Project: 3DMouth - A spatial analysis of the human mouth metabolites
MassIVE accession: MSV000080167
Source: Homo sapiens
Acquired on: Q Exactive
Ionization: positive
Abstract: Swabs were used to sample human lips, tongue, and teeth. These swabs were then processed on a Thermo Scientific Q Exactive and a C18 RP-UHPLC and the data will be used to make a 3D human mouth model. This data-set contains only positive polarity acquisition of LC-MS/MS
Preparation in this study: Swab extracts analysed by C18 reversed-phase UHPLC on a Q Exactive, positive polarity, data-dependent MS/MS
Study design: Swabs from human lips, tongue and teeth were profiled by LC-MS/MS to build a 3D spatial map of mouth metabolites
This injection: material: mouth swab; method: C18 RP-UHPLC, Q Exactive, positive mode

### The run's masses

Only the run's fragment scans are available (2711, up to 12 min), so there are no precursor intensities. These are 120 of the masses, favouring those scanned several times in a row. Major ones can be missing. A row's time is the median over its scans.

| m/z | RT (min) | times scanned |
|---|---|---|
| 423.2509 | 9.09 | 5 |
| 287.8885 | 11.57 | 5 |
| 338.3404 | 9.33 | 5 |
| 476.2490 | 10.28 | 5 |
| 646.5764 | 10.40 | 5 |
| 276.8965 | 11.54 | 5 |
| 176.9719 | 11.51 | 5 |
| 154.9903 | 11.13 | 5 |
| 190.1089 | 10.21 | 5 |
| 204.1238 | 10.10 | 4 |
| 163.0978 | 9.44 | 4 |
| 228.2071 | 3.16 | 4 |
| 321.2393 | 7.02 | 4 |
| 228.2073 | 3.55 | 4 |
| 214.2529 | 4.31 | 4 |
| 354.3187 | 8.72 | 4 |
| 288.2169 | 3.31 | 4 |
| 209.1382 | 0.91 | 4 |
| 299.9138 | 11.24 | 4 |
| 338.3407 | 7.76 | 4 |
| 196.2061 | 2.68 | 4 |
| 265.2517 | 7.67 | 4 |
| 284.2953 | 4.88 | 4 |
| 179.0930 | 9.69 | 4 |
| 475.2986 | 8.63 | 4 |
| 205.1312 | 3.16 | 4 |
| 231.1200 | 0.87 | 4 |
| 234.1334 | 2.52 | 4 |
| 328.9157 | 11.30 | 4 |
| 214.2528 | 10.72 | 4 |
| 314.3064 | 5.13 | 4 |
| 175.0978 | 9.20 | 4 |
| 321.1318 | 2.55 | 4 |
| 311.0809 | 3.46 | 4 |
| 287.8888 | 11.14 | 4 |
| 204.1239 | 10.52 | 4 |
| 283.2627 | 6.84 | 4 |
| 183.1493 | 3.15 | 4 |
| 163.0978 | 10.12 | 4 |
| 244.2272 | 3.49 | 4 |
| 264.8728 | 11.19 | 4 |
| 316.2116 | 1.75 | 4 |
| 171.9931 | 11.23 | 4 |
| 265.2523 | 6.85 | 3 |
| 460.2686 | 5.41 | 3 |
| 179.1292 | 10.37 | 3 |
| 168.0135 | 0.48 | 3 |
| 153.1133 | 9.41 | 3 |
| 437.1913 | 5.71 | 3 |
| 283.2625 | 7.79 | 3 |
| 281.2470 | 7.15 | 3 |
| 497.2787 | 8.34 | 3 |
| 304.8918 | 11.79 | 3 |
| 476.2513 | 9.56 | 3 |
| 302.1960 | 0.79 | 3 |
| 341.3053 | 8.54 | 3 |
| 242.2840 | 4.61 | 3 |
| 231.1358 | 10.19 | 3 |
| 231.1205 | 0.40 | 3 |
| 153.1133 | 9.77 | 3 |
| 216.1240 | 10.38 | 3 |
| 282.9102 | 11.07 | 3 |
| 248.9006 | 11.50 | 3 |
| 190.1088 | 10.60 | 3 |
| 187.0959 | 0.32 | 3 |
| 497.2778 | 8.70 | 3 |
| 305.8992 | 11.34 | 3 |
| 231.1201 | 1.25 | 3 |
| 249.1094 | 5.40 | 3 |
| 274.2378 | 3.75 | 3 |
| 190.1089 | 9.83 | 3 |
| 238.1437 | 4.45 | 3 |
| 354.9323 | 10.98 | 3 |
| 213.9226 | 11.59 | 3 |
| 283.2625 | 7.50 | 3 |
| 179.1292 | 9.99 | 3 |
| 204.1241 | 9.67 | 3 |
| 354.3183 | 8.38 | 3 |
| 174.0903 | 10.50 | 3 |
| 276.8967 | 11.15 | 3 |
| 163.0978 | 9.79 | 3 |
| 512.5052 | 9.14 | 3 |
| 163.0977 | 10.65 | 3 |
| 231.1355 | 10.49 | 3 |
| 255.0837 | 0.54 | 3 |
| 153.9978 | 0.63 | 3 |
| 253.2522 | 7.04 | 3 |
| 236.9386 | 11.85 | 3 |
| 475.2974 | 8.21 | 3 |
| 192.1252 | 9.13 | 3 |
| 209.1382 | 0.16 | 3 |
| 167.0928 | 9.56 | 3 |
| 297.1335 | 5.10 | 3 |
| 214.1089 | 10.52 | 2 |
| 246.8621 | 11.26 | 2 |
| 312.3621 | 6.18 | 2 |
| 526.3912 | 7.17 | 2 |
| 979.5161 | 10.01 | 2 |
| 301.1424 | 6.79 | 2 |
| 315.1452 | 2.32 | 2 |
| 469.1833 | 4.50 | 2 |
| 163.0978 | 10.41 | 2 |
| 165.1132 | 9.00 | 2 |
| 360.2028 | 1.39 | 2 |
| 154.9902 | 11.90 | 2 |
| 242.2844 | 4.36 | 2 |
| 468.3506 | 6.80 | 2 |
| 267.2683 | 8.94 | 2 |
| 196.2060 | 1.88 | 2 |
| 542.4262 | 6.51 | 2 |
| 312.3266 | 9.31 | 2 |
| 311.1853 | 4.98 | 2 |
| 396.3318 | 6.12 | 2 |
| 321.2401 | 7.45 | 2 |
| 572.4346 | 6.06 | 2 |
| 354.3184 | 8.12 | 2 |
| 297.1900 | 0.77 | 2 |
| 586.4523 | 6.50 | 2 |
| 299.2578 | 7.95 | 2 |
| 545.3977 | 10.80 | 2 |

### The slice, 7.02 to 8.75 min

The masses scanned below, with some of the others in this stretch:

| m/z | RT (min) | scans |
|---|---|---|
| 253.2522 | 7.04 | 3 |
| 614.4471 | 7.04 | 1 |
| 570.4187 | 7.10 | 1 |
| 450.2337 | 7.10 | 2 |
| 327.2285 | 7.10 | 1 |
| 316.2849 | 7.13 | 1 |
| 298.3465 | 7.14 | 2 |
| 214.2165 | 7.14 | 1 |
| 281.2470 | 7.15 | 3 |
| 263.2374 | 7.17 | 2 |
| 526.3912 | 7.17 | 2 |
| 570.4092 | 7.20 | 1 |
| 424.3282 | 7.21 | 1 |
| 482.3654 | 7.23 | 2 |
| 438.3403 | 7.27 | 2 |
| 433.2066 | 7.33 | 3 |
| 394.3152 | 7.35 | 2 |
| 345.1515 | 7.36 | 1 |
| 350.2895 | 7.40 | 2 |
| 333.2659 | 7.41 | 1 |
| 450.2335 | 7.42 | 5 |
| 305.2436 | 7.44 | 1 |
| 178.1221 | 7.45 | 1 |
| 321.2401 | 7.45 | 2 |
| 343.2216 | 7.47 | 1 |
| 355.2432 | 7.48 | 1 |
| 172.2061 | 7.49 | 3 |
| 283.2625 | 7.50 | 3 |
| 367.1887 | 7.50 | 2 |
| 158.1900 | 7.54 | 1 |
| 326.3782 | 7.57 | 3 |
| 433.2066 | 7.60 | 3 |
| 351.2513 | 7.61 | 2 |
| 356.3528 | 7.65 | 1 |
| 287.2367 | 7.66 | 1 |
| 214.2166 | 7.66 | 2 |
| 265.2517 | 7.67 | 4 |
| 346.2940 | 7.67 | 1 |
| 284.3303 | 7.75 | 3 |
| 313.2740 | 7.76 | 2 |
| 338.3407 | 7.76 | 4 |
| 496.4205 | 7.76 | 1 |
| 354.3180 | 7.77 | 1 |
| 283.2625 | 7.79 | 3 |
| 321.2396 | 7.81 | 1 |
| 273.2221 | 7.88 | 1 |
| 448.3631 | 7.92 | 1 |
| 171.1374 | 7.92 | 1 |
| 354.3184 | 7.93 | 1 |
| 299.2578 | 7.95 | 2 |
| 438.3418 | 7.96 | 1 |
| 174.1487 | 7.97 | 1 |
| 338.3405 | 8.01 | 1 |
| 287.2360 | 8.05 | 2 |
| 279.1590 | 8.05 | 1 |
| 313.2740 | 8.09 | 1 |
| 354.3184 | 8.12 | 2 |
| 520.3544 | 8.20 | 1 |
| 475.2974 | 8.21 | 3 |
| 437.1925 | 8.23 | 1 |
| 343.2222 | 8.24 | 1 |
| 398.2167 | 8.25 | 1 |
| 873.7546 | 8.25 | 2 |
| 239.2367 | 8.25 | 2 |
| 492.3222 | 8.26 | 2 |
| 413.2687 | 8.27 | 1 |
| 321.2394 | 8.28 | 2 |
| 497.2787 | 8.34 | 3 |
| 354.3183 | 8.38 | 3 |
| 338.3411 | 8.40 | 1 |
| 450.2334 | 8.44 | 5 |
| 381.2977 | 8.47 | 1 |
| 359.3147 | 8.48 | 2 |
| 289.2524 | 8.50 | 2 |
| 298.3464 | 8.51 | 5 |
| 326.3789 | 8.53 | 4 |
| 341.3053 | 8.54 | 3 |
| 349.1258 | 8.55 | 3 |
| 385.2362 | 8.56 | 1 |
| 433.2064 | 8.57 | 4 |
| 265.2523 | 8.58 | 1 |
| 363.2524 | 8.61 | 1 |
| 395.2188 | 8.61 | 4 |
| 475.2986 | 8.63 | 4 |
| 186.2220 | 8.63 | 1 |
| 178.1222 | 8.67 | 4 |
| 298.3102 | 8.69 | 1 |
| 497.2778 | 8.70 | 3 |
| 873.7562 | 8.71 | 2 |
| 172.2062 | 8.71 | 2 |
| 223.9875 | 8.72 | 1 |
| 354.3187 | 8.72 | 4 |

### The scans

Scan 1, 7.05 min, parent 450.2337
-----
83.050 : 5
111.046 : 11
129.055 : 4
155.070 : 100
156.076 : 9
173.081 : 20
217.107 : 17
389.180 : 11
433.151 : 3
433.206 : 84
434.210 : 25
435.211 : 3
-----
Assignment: [M+NH4]+ of C20H32O10, probably 1,4,7,14,17,20-hexaoxacyclohexacosane-8,13,21,26-tetrone, O=C1CCCCC(=O)OCCOCCOC(=O)CCCCC(=O)OCCOCCO1. Estimated probability 0.74. Likely class: Carboxylic acids and derivatives.
Peaks: 433.206: C20H33O10+; 389.180: C18H29O9+; 217.107: C10H17O5+; 173.081: C8H13O4+; 155.070: C8H11O3+; 129.055: C6H9O3+; 111.046: C6H7O2+; 83.050: C5H7O+
Possible structures for C20H32O10 [M+NH4]+ (probability): 74% 1,4,7,14,17,20-hexaoxacyclohexacosane-8,13,21,26-tetrone, O=C1CCCCC(=O)OCCOCCOC(=O)CCCCC(=O)OCCOCCO1; 26% something else

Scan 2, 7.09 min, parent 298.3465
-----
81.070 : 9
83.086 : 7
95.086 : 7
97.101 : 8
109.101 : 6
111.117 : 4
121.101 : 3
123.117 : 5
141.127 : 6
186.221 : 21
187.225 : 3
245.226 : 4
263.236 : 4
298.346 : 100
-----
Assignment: Ion formula probably C20H44N+. This scan alone may not settle the call.

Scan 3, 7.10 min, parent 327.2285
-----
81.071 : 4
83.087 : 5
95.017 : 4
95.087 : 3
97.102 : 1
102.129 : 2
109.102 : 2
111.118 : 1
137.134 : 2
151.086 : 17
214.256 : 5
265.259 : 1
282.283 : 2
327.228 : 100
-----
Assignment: Ion formula probably C20H32NaO2+. This scan alone may not settle the call.

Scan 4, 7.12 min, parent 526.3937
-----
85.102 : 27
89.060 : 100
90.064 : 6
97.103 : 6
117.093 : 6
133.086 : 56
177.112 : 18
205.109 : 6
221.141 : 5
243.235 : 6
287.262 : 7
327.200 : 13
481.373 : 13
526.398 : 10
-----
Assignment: Ion C26H56NO9+, likely [M+NH4]+ of C26H52O9; structure open. Estimated probability 0.81. Likely class: Carboxylic acids and derivatives.
Peaks: 526.398: precursor; 481.373: C25H53O8+; 327.200: C14H31O8+; 243.235: C15H31O2+; 221.141: C10H21O5+; 205.109: C9H17O5+; 177.112: C8H17O4+; 133.086: C6H13O3+; 117.093: C6H13O2+; 97.103: C7H13+; 89.060: C4H9O2+; 85.102: C6H13+
Possible structures for C26H52O9 [M+NH4]+ (probability): 14% CCCCCCCCCCCOCCOCCOCCOCCOCCOCCOCCOC=O (in silico); 86% something else

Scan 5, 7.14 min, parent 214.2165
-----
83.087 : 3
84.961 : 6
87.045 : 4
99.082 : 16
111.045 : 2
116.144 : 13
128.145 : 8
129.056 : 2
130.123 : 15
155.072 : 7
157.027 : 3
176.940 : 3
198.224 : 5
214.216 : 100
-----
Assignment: Candidate ion formulas, none certain: C13H28NO+, score 0.55. If right, neutral C13H27NO, [M+H]+. Assuming C13H28NO+: assigned ions: 130.123 C7H16NO+, 128.145 C8H18N+, 116.144 C7H18N+, 99.082 C6H11O+, 83.087 C6H11+. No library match.

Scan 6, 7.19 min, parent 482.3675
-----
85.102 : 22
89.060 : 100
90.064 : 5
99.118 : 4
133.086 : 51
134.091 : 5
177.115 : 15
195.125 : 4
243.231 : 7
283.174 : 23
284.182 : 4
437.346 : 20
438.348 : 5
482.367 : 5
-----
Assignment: Ion C24H52NO8+, likely [M+NH4]+ of C24H48O8; structure open. Estimated probability 0.85.
Peaks: 482.367: precursor; 437.346: C23H49O7+; 283.174: C12H27O7+; 243.231: C15H31O2+; 195.125: C8H19O5+; 177.115: C8H17O4+; 133.086: C6H13O3+; 99.118: C7H15+; 89.060: C4H9O2+; 85.102: C6H13+

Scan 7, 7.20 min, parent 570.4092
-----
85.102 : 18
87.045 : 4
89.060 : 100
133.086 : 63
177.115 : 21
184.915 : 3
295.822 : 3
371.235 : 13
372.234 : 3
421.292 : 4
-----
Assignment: By mass alone: 89.060 C4H9O2+, 85.102 C6H13+. Often a marker: 89.060 (polyethylene glycol unit); isomers are possible. Formula: undetermined. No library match.

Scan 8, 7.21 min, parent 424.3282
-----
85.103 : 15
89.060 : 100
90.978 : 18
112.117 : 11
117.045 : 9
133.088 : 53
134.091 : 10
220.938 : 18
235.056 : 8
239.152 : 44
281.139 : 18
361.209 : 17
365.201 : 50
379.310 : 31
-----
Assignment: Neutral losses: CH3NO to 379.310. By mass alone: 89.060 C4H9O2+, 85.103 C6H13+. Often a marker: 89.060 (polyethylene glycol unit); isomers are possible. Formula: undetermined. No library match.

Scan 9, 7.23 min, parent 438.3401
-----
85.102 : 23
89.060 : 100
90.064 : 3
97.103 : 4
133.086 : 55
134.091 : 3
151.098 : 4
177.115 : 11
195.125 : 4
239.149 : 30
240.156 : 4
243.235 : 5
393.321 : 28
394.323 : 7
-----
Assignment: Neutral losses: CH3NO to 393.321. By mass alone: 89.060 C4H9O2+, 85.102 C6H13+. Often a marker: 89.060 (polyethylene glycol unit); isomers are possible. Candidate ion formulas, none certain: C22H48NO7+, score 0.14. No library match.

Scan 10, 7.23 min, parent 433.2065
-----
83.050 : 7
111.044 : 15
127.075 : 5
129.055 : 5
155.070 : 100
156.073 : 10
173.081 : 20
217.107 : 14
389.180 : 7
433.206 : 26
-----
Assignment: [M+H]+ of C20H32O10; best candidate, uncertain: 1,4,7,14,17,20-hexaoxacyclohexacosane-8,13,21,26-tetrone, O=C1CCCCC(=O)OCCOCCOC(=O)CCCCC(=O)OCCOCCO1. Estimated probability 0.67.
Peaks: 433.206: precursor; 389.180: C18H29O9+; 217.107: C10H17O5+; 173.081: C8H13O4+; 155.070: C8H11O3+; 129.055: C6H9O3+; 127.075: C7H11O2+; 111.044: C6H7O2+; 83.050: C5H7O+
Possible structures for C20H32O10 [M+H]+ (probability): 67% 1,4,7,14,17,20-hexaoxacyclohexacosane-8,13,21,26-tetrone, O=C1CCCCC(=O)OCCOCCOC(=O)CCCCC(=O)OCCOCCO1; 33% something else

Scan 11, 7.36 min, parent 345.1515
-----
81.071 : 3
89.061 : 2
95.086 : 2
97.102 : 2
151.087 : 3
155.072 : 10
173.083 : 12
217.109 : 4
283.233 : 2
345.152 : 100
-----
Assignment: Ion formula probably C16H25O8+. Estimated probability 0.67.
Peaks: 345.152: precursor; 217.109: C10H17O5+; 173.083: C8H13O4+; 155.072: C8H11O3+; 97.102: C7H13+; 95.086: C7H11+; 89.061: C4H9O2+; 81.071: C6H9+

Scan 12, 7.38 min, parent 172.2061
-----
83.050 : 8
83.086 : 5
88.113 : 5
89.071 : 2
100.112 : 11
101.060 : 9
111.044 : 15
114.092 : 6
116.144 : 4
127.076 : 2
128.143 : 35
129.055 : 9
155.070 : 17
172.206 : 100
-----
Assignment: Ion formula probably C11H26N+. This spectrum alone may not be enough to confirm it.

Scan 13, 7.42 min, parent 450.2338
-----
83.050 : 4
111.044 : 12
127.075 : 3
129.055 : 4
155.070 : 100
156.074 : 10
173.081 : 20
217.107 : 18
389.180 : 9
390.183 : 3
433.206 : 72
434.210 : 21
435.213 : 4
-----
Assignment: [M+NH4]+ of C20H32O10, probably 1,4,7,14,17,20-hexaoxacyclohexacosane-8,13,21,26-tetrone, O=C1CCCCC(=O)OCCOCCOC(=O)CCCCC(=O)OCCOCCO1. Estimated probability 0.74.
Peaks: 433.206: C20H33O10+; 389.180: C18H29O9+; 217.107: C10H17O5+; 173.081: C8H13O4+; 155.070: C8H11O3+; 111.044: C6H7O2+; 83.050: C5H7O+
Possible structures for C20H32O10 [M+NH4]+ (probability): 74% 1,4,7,14,17,20-hexaoxacyclohexacosane-8,13,21,26-tetrone, O=C1CCCCC(=O)OCCOCCOC(=O)CCCCC(=O)OCCOCCO1; 26% something else

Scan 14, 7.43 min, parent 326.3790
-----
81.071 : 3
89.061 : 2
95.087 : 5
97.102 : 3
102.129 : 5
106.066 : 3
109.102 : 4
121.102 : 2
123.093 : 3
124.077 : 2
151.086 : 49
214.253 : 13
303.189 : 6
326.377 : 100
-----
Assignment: By mass alone: 123.093 C7H11N2+, 109.102 C8H13+, 106.066 C7H8N+, 102.129 C6H16N+, 97.102 C7H13+, 95.087 C7H11+, 81.071 C6H9+. Formula: undetermined. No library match.

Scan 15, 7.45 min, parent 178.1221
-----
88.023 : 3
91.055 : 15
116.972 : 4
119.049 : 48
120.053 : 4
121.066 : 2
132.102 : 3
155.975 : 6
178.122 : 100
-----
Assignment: Composition C11H16NO+; not identified further. This scan alone may not settle the call. Estimated probability 0.92.
Peaks: 178.122: precursor; 121.066: C8H9O+; 119.049: C8H7O+; 91.055: C7H7+

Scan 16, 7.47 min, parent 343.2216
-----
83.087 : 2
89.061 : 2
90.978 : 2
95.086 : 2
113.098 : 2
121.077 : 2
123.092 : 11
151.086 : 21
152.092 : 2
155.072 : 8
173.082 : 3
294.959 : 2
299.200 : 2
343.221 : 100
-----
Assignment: By mass alone: 95.086 C7H11+, 89.061 C4H9O2+, 83.087 C6H11+. Candidate ion formulas, none certain: C17H31N2O5+, score 0.19. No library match.

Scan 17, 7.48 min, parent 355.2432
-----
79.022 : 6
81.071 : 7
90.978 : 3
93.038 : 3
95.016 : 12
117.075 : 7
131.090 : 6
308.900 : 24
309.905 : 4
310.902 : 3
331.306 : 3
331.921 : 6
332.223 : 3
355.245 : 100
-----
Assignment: Composition C18H36NaO5+; not identified further. Another ion of the same compound would help confirm this.

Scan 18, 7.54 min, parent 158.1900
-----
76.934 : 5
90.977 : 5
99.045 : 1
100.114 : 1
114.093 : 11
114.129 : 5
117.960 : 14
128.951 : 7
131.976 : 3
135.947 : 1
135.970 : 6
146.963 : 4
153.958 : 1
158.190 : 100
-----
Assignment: Likely inorganic or metal-containing ion. This scan alone may not settle the call. Estimated probability 0.78.

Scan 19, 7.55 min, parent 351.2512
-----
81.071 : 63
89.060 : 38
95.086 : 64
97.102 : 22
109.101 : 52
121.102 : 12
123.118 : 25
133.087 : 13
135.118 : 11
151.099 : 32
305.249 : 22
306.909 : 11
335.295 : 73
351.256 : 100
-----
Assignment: By mass alone: 135.118 C10H15+, 123.118 C9H15+, 121.102 C9H13+, 97.102 C7H13+, 95.086 C7H11+, 89.060 C4H9O2+, 81.071 C6H9+. Often a marker: 89.060 (polyethylene glycol unit); isomers are possible. Formula: undetermined. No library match.

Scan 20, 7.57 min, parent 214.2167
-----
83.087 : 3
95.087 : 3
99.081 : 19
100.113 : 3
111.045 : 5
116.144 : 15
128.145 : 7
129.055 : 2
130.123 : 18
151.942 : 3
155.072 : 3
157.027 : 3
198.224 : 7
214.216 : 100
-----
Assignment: Ion C13H28NO+, likely [M+H]+ of C13H27NO; structure open. This scan alone may not settle the call. Estimated probability 0.91.
Peaks: 214.216: precursor; 130.123: C7H16NO+; 128.145: C8H18N+; 116.144: C7H18N+; 100.113: C6H14N+; 99.081: C6H11O+; 95.087: C7H11+; 83.087: C6H11+

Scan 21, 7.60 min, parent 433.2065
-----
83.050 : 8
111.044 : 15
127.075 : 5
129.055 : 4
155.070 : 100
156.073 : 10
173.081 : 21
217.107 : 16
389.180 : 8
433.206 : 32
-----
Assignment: [M+H]+ of C20H32O10; best candidate, uncertain: 1,4,7,14,17,20-hexaoxacyclohexacosane-8,13,21,26-tetrone, O=C1CCCCC(=O)OCCOCCOC(=O)CCCCC(=O)OCCOCCO1. Estimated probability 0.67. Likely class: Carboxylic acids and derivatives.
Peaks: 433.206: precursor; 389.180: C18H29O9+; 217.107: C10H17O5+; 173.081: C8H13O4+; 155.070: C8H11O3+; 129.055: C6H9O3+; 127.075: C7H11O2+; 111.044: C6H7O2+; 83.050: C5H7O+
Possible structures for C20H32O10 [M+H]+ (probability): 67% 1,4,7,14,17,20-hexaoxacyclohexacosane-8,13,21,26-tetrone, O=C1CCCCC(=O)OCCOCCOC(=O)CCCCC(=O)OCCOCCO1; 33% something else

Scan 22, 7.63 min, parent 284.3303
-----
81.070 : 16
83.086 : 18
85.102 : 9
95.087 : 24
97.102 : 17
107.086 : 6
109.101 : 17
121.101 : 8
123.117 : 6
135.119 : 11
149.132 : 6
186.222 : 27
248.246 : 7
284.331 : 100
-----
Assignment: Candidate ion formulas, none certain: C19H42N+, score 0.52. Assuming C19H42N+: fragment formulas: 186.222 C12H28N+, 97.102 C7H13+, 85.102 C6H13+, 83.086 C6H11+. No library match.

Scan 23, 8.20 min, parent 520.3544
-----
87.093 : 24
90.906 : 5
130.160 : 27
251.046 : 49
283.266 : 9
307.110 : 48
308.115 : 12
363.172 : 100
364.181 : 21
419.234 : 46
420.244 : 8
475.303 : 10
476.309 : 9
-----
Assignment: Ion formula probably C30H51NO4P+. Estimated probability 0.63.
Peaks: 475.303: C28H44O4P+; 419.234: C24H36O4P+; 363.172: C20H28O4P+; 307.110: C16H20O4P+; 251.046: C12H12O4P+

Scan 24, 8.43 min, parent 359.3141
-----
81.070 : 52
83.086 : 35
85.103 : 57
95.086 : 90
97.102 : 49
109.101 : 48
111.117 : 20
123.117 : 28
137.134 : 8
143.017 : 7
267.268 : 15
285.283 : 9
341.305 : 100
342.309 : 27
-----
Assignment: Tentative: MG 18:0 (C21H42O4, [M+H]+). Branching and the place of the chain on the backbone are not determined.
Peaks: 341.305: C21H41O3+; 267.268: C18H35O+; 137.134: C10H17+; 123.117: C9H15+; 111.117: C8H15+; 109.101: C8H13+; 97.102: C7H13+; 95.086: C7H11+; 85.103: C6H13+; 83.086: C6H11+; 81.070: C6H9+

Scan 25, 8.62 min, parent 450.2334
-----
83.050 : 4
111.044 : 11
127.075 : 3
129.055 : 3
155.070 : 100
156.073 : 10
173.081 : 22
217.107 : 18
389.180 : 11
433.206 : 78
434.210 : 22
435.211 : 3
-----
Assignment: [M+NH4]+ of C20H32O10, probably 1,4,7,14,17,20-hexaoxacyclohexacosane-8,13,21,26-tetrone, O=C1CCCCC(=O)OCCOCCOC(=O)CCCCC(=O)OCCOCCO1. Estimated probability 0.74.
Peaks: 433.206: C20H33O10+; 389.180: C18H29O9+; 217.107: C10H17O5+; 173.081: C8H13O4+; 155.070: C8H11O3+; 111.044: C6H7O2+
Possible structures for C20H32O10 [M+NH4]+ (probability): 74% 1,4,7,14,17,20-hexaoxacyclohexacosane-8,13,21,26-tetrone, O=C1CCCCC(=O)OCCOCCOC(=O)CCCCC(=O)OCCOCCO1; 26% something else

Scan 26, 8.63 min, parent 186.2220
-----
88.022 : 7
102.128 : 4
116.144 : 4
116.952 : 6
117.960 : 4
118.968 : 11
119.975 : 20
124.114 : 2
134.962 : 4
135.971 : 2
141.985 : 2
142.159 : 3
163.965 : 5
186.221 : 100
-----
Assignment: Ion formula probably C12H28N+. This scan alone may not settle the call.

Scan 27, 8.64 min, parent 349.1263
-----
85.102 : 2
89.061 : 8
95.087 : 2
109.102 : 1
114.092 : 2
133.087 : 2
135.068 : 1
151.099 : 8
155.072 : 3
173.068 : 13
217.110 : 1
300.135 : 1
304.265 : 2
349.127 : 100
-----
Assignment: By mass alone: 109.102 C8H13+, 95.087 C7H11+, 89.061 C4H9O2+, 85.102 C6H13+. Often a marker: 89.061 (polyethylene glycol unit); isomers are possible. Formula: undetermined. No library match.

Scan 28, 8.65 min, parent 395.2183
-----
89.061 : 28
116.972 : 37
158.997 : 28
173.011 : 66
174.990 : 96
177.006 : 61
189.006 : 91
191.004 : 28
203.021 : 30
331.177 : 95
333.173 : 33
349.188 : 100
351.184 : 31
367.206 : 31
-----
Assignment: By mass alone: 89.061 C4H9O2+. Often a marker: 89.061 (polyethylene glycol unit); isomers are possible. Formula: undetermined. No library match.

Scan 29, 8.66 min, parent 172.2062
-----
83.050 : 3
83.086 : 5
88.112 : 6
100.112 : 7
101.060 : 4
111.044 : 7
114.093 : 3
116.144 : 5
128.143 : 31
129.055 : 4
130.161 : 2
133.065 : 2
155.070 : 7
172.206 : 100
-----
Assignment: Ion C11H26N+, likely [M+H]+ of C11H25N; structure open. Estimated probability 0.82. Likely class: Organonitrogen compounds.
Peaks: 172.206: precursor; 130.161: C8H20N+; 128.143: C8H18N+; 116.144: C7H18N+; 100.112: C6H14N+; 88.112: C5H14N+; 83.086: C6H11+

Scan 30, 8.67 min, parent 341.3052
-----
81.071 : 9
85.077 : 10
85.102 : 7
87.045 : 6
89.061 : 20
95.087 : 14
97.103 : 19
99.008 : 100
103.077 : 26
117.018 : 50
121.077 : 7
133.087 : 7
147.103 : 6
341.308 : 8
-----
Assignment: This mass peaks at the same time as that of scan 24, and together they fit one molecule, C21H42O4, as [M+H]+ there and [M+H-H2O]+ here. That would make the ion C21H41O3+.

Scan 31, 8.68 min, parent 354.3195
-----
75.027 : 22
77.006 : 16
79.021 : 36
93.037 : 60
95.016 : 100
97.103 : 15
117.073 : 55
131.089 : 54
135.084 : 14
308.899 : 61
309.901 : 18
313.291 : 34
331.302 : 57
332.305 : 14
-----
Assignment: By mass alone: 97.103 C7H13+. Formula: undetermined. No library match.

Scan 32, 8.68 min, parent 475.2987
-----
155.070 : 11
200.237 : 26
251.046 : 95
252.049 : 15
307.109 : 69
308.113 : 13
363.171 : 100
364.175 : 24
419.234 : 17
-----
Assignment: Ion C28H44O4P+, likely [M+H]+ of C28H43O4P; structure open. Estimated probability 0.89.
Peaks: 419.234: C24H36O4P+; 363.171: C20H28O4P+; 307.109: C16H20O4P+; 251.046: C12H12O4P+

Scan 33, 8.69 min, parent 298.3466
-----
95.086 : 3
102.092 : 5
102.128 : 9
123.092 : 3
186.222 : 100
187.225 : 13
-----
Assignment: Candidate ion formulas, none certain: C20H44N+, score 0.70. Assuming C20H44N+: assigned ions: 186.222 C12H28N+, 102.128 C6H16N+. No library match.

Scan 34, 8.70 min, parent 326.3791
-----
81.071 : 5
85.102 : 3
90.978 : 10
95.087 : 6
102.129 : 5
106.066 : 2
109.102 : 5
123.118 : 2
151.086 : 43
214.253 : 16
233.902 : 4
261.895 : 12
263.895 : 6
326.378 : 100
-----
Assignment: By mass alone: 123.118 C9H15+, 109.102 C8H13+, 106.066 C7H8N+, 102.129 C6H16N+, 95.087 C7H11+, 85.102 C6H13+, 81.071 C6H9+. Formula: undetermined. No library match.

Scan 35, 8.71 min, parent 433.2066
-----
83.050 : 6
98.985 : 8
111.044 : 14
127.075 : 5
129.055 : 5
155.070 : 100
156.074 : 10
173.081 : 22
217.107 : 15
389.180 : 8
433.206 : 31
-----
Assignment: [M+H]+ of C20H32O10; best candidate, uncertain: 1,4,7,14,17,20-hexaoxacyclohexacosane-8,13,21,26-tetrone, O=C1CCCCC(=O)OCCOCCOC(=O)CCCCC(=O)OCCOCCO1. Estimated probability 0.67. Likely class: Carboxylic acids and derivatives.
Peaks: 433.206: precursor; 389.180: C18H29O9+; 217.107: C10H17O5+; 173.081: C8H13O4+; 155.070: C8H11O3+; 129.055: C6H9O3+; 127.075: C7H11O2+; 111.044: C6H7O2+; 83.050: C5H7O+
Possible structures for C20H32O10 [M+H]+ (probability): 67% 1,4,7,14,17,20-hexaoxacyclohexacosane-8,13,21,26-tetrone, O=C1CCCCC(=O)OCCOCCOC(=O)CCCCC(=O)OCCOCCO1; 33% something else

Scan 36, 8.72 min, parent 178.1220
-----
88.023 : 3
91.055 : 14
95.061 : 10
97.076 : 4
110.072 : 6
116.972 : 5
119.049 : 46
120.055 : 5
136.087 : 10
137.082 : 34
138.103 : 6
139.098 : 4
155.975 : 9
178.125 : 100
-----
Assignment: Ion formula probably C11H16NO+. This scan alone may not settle the call.

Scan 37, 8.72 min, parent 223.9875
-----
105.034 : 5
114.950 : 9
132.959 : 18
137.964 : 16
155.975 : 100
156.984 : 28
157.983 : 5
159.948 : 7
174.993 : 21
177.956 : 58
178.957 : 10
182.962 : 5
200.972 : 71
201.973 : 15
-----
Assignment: Likely inorganic or metal-containing ion. Estimated probability 0.80.

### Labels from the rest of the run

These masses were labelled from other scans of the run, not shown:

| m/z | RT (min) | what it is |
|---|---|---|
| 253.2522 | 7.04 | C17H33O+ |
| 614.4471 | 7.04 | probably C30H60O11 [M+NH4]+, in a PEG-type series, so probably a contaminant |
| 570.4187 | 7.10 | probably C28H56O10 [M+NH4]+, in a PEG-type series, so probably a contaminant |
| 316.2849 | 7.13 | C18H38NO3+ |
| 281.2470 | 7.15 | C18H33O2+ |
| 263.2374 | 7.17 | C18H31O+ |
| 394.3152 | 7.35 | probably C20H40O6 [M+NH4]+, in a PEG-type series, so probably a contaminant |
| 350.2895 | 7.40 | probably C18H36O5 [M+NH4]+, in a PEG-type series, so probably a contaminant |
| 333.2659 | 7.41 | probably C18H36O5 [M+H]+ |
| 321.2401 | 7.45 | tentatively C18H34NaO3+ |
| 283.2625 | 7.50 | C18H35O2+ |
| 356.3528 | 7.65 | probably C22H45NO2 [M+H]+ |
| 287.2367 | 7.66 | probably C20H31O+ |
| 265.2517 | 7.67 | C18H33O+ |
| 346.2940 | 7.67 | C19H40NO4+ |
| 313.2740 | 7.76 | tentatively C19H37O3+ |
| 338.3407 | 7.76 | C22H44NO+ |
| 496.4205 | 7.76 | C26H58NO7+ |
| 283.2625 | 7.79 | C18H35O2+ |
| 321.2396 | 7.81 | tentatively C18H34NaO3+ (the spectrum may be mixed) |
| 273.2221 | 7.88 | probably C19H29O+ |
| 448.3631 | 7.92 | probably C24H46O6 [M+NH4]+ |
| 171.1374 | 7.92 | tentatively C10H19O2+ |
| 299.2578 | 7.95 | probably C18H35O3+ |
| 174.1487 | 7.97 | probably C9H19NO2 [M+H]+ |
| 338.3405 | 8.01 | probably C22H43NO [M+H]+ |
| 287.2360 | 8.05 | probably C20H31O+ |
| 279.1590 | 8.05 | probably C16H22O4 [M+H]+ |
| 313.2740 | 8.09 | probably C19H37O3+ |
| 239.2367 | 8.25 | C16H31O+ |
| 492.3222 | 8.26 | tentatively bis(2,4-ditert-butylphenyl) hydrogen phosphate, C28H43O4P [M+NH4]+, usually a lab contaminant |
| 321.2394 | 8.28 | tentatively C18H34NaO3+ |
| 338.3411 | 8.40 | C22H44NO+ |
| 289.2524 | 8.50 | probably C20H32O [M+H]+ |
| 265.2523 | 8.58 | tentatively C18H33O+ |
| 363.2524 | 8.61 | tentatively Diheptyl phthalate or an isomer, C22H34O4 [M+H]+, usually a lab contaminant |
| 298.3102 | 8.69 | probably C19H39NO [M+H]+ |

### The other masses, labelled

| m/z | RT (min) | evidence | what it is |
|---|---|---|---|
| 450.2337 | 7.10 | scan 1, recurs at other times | likely 1,4,7,14,17,20-hexaoxacyclohexacosane-8,13,21,26-tetrone, C20H32O10 [M+NH4]+, usually a lab contaminant (perhaps background, or a peak's tail) |
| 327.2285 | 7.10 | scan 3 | tentatively C20H32NaO2+ |
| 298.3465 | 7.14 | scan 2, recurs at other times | tentatively C20H44N+ (perhaps background, or a peak's tail) |
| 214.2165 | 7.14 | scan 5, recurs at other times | not assigned (perhaps background, or a peak's tail) |
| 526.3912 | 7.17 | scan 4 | probably C26H52O9 [M+NH4]+, in a PEG-type series, so probably a contaminant |
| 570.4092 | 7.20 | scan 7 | not assigned |
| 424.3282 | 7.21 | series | likely an ethoxylated polymer, one of a series with steps of C2H4O |
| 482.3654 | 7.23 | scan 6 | probably C24H48O8 [M+NH4]+, in a PEG-type series, so probably a contaminant |
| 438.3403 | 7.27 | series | likely an ethoxylated polymer, one of a series with steps of C2H4O |
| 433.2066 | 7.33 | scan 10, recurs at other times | tentatively 1,4,7,14,17,20-hexaoxacyclohexacosane-8,13,21,26-tetrone, C20H32O10 [M+H]+, usually a lab contaminant (perhaps background, or a peak's tail) |
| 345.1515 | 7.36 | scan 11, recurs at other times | tentatively C16H25O8+ (perhaps background, or a peak's tail) |
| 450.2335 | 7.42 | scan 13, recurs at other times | likely 1,4,7,14,17,20-hexaoxacyclohexacosane-8,13,21,26-tetrone, C20H32O10 [M+NH4]+, usually a lab contaminant (perhaps background, or a peak's tail) |
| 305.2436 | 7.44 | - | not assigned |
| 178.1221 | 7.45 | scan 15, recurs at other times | probably C11H16NO+ (perhaps background, or a peak's tail) |
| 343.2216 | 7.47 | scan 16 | not assigned |
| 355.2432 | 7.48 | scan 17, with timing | probably [M+Na]+ of the molecule that gives 350.2895 (C18H36O5), in a PEG-type series, so probably a contaminant |
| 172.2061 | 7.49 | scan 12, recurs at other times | tentatively C11H26N+ (perhaps background, or a peak's tail) |
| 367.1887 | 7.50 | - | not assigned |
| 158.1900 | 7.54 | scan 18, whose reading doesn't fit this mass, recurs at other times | not assigned (perhaps background, or a peak's tail) |
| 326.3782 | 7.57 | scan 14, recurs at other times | not assigned (perhaps background, or a peak's tail) |
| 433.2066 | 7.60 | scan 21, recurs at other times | tentatively 1,4,7,14,17,20-hexaoxacyclohexacosane-8,13,21,26-tetrone, C20H32O10 [M+H]+, usually a lab contaminant (perhaps background, or a peak's tail) |
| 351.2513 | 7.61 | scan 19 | not assigned |
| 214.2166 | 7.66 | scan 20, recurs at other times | probably C13H27NO [M+H]+ (perhaps background, or a peak's tail) |
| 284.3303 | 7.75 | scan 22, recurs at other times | not assigned (perhaps background, or a peak's tail) |
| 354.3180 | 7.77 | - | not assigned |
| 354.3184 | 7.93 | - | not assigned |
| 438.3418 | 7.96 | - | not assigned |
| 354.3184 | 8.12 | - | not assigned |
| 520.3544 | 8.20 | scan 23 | tentatively C30H51NO4P+ |
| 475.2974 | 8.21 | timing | probably [M+H]+ of the molecule that gives 492.3222 (C28H43O4P), usually a lab contaminant |
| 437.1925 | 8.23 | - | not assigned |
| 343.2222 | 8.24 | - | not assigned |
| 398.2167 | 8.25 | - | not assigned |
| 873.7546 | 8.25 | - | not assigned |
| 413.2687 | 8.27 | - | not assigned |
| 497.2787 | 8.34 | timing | probably [M+Na]+ of the molecule that gives 492.3222 (C28H43O4P), usually a lab contaminant |
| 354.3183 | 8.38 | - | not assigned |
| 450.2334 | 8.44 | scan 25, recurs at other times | likely 1,4,7,14,17,20-hexaoxacyclohexacosane-8,13,21,26-tetrone, C20H32O10 [M+NH4]+, usually a lab contaminant (perhaps background, or a peak's tail) |
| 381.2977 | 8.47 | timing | probably [M+Na]+ of the molecule that gives 359.3147 (tentatively MG 18:0 or an isomer) |
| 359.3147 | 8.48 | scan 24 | tentatively MG 18:0 or an isomer, C21H42O4 [M+H]+ |
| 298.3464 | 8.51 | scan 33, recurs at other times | not assigned (perhaps background, or a peak's tail) |
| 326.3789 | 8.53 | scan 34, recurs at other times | not assigned (perhaps background, or a peak's tail) |
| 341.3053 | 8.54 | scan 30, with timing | probably [M+H-H2O]+ of the molecule that gives 359.3147 (tentatively MG 18:0 or an isomer) |
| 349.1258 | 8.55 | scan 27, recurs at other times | not assigned (perhaps background, or a peak's tail) |
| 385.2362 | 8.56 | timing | probably [M+Na]+ of the molecule that gives 363.2524 (tentatively Diheptyl phthalate or an isomer), usually a lab contaminant |
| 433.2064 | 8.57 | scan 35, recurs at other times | tentatively 1,4,7,14,17,20-hexaoxacyclohexacosane-8,13,21,26-tetrone, C20H32O10 [M+H]+, usually a lab contaminant (perhaps background, or a peak's tail) |
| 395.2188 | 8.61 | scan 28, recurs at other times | not assigned (perhaps background, or a peak's tail) |
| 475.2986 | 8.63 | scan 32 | probably C28H43O4P [M+H]+ |
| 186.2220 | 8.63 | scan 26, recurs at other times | tentatively C12H28N+ (perhaps background, or a peak's tail) |
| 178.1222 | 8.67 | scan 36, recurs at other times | tentatively C11H16NO+ (perhaps background, or a peak's tail) |
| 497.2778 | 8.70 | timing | probably [M+Na]+ of the molecule that gives 475.2986 (C28H43O4P) |
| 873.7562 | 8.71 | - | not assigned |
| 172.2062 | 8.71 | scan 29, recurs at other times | probably C11H25N [M+H]+ (perhaps background, or a peak's tail) |
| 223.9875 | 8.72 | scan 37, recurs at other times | probably an inorganic or metal-containing ion (perhaps background, or a peak's tail) |
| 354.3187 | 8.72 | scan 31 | not assigned |

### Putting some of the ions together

- At 7.40 min, 2 masses probably come from one molecule, C18H36O5, in a PEG-type series, so probably a contaminant: 350.2895 [M+NH4]+ and 355.2432 [M+Na]+.
- At 8.26 min, 3 masses probably come from one molecule, tentatively bis(2,4-ditert-butylphenyl) hydrogen phosphate (C28H43O4P), usually a lab contaminant: 492.3222 [M+NH4]+, 475.2974 [M+H]+ and 497.2787 [M+Na]+.
- At 8.48 min, 3 masses probably come from one molecule, tentatively MG 18:0 or an isomer (C21H42O4): 359.3147 [M+H]+, 381.2977 [M+Na]+ and 341.3053 [M+H-H2O]+.
- At 8.61 min, 2 masses probably come from one molecule, tentatively Diheptyl phthalate or an isomer (C22H34O4), usually a lab contaminant: 363.2524 [M+H]+ and 385.2362 [M+Na]+.
- At 8.63 min, 2 masses probably come from one molecule, C28H43O4P: 475.2986 [M+H]+ and 497.2778 [M+Na]+.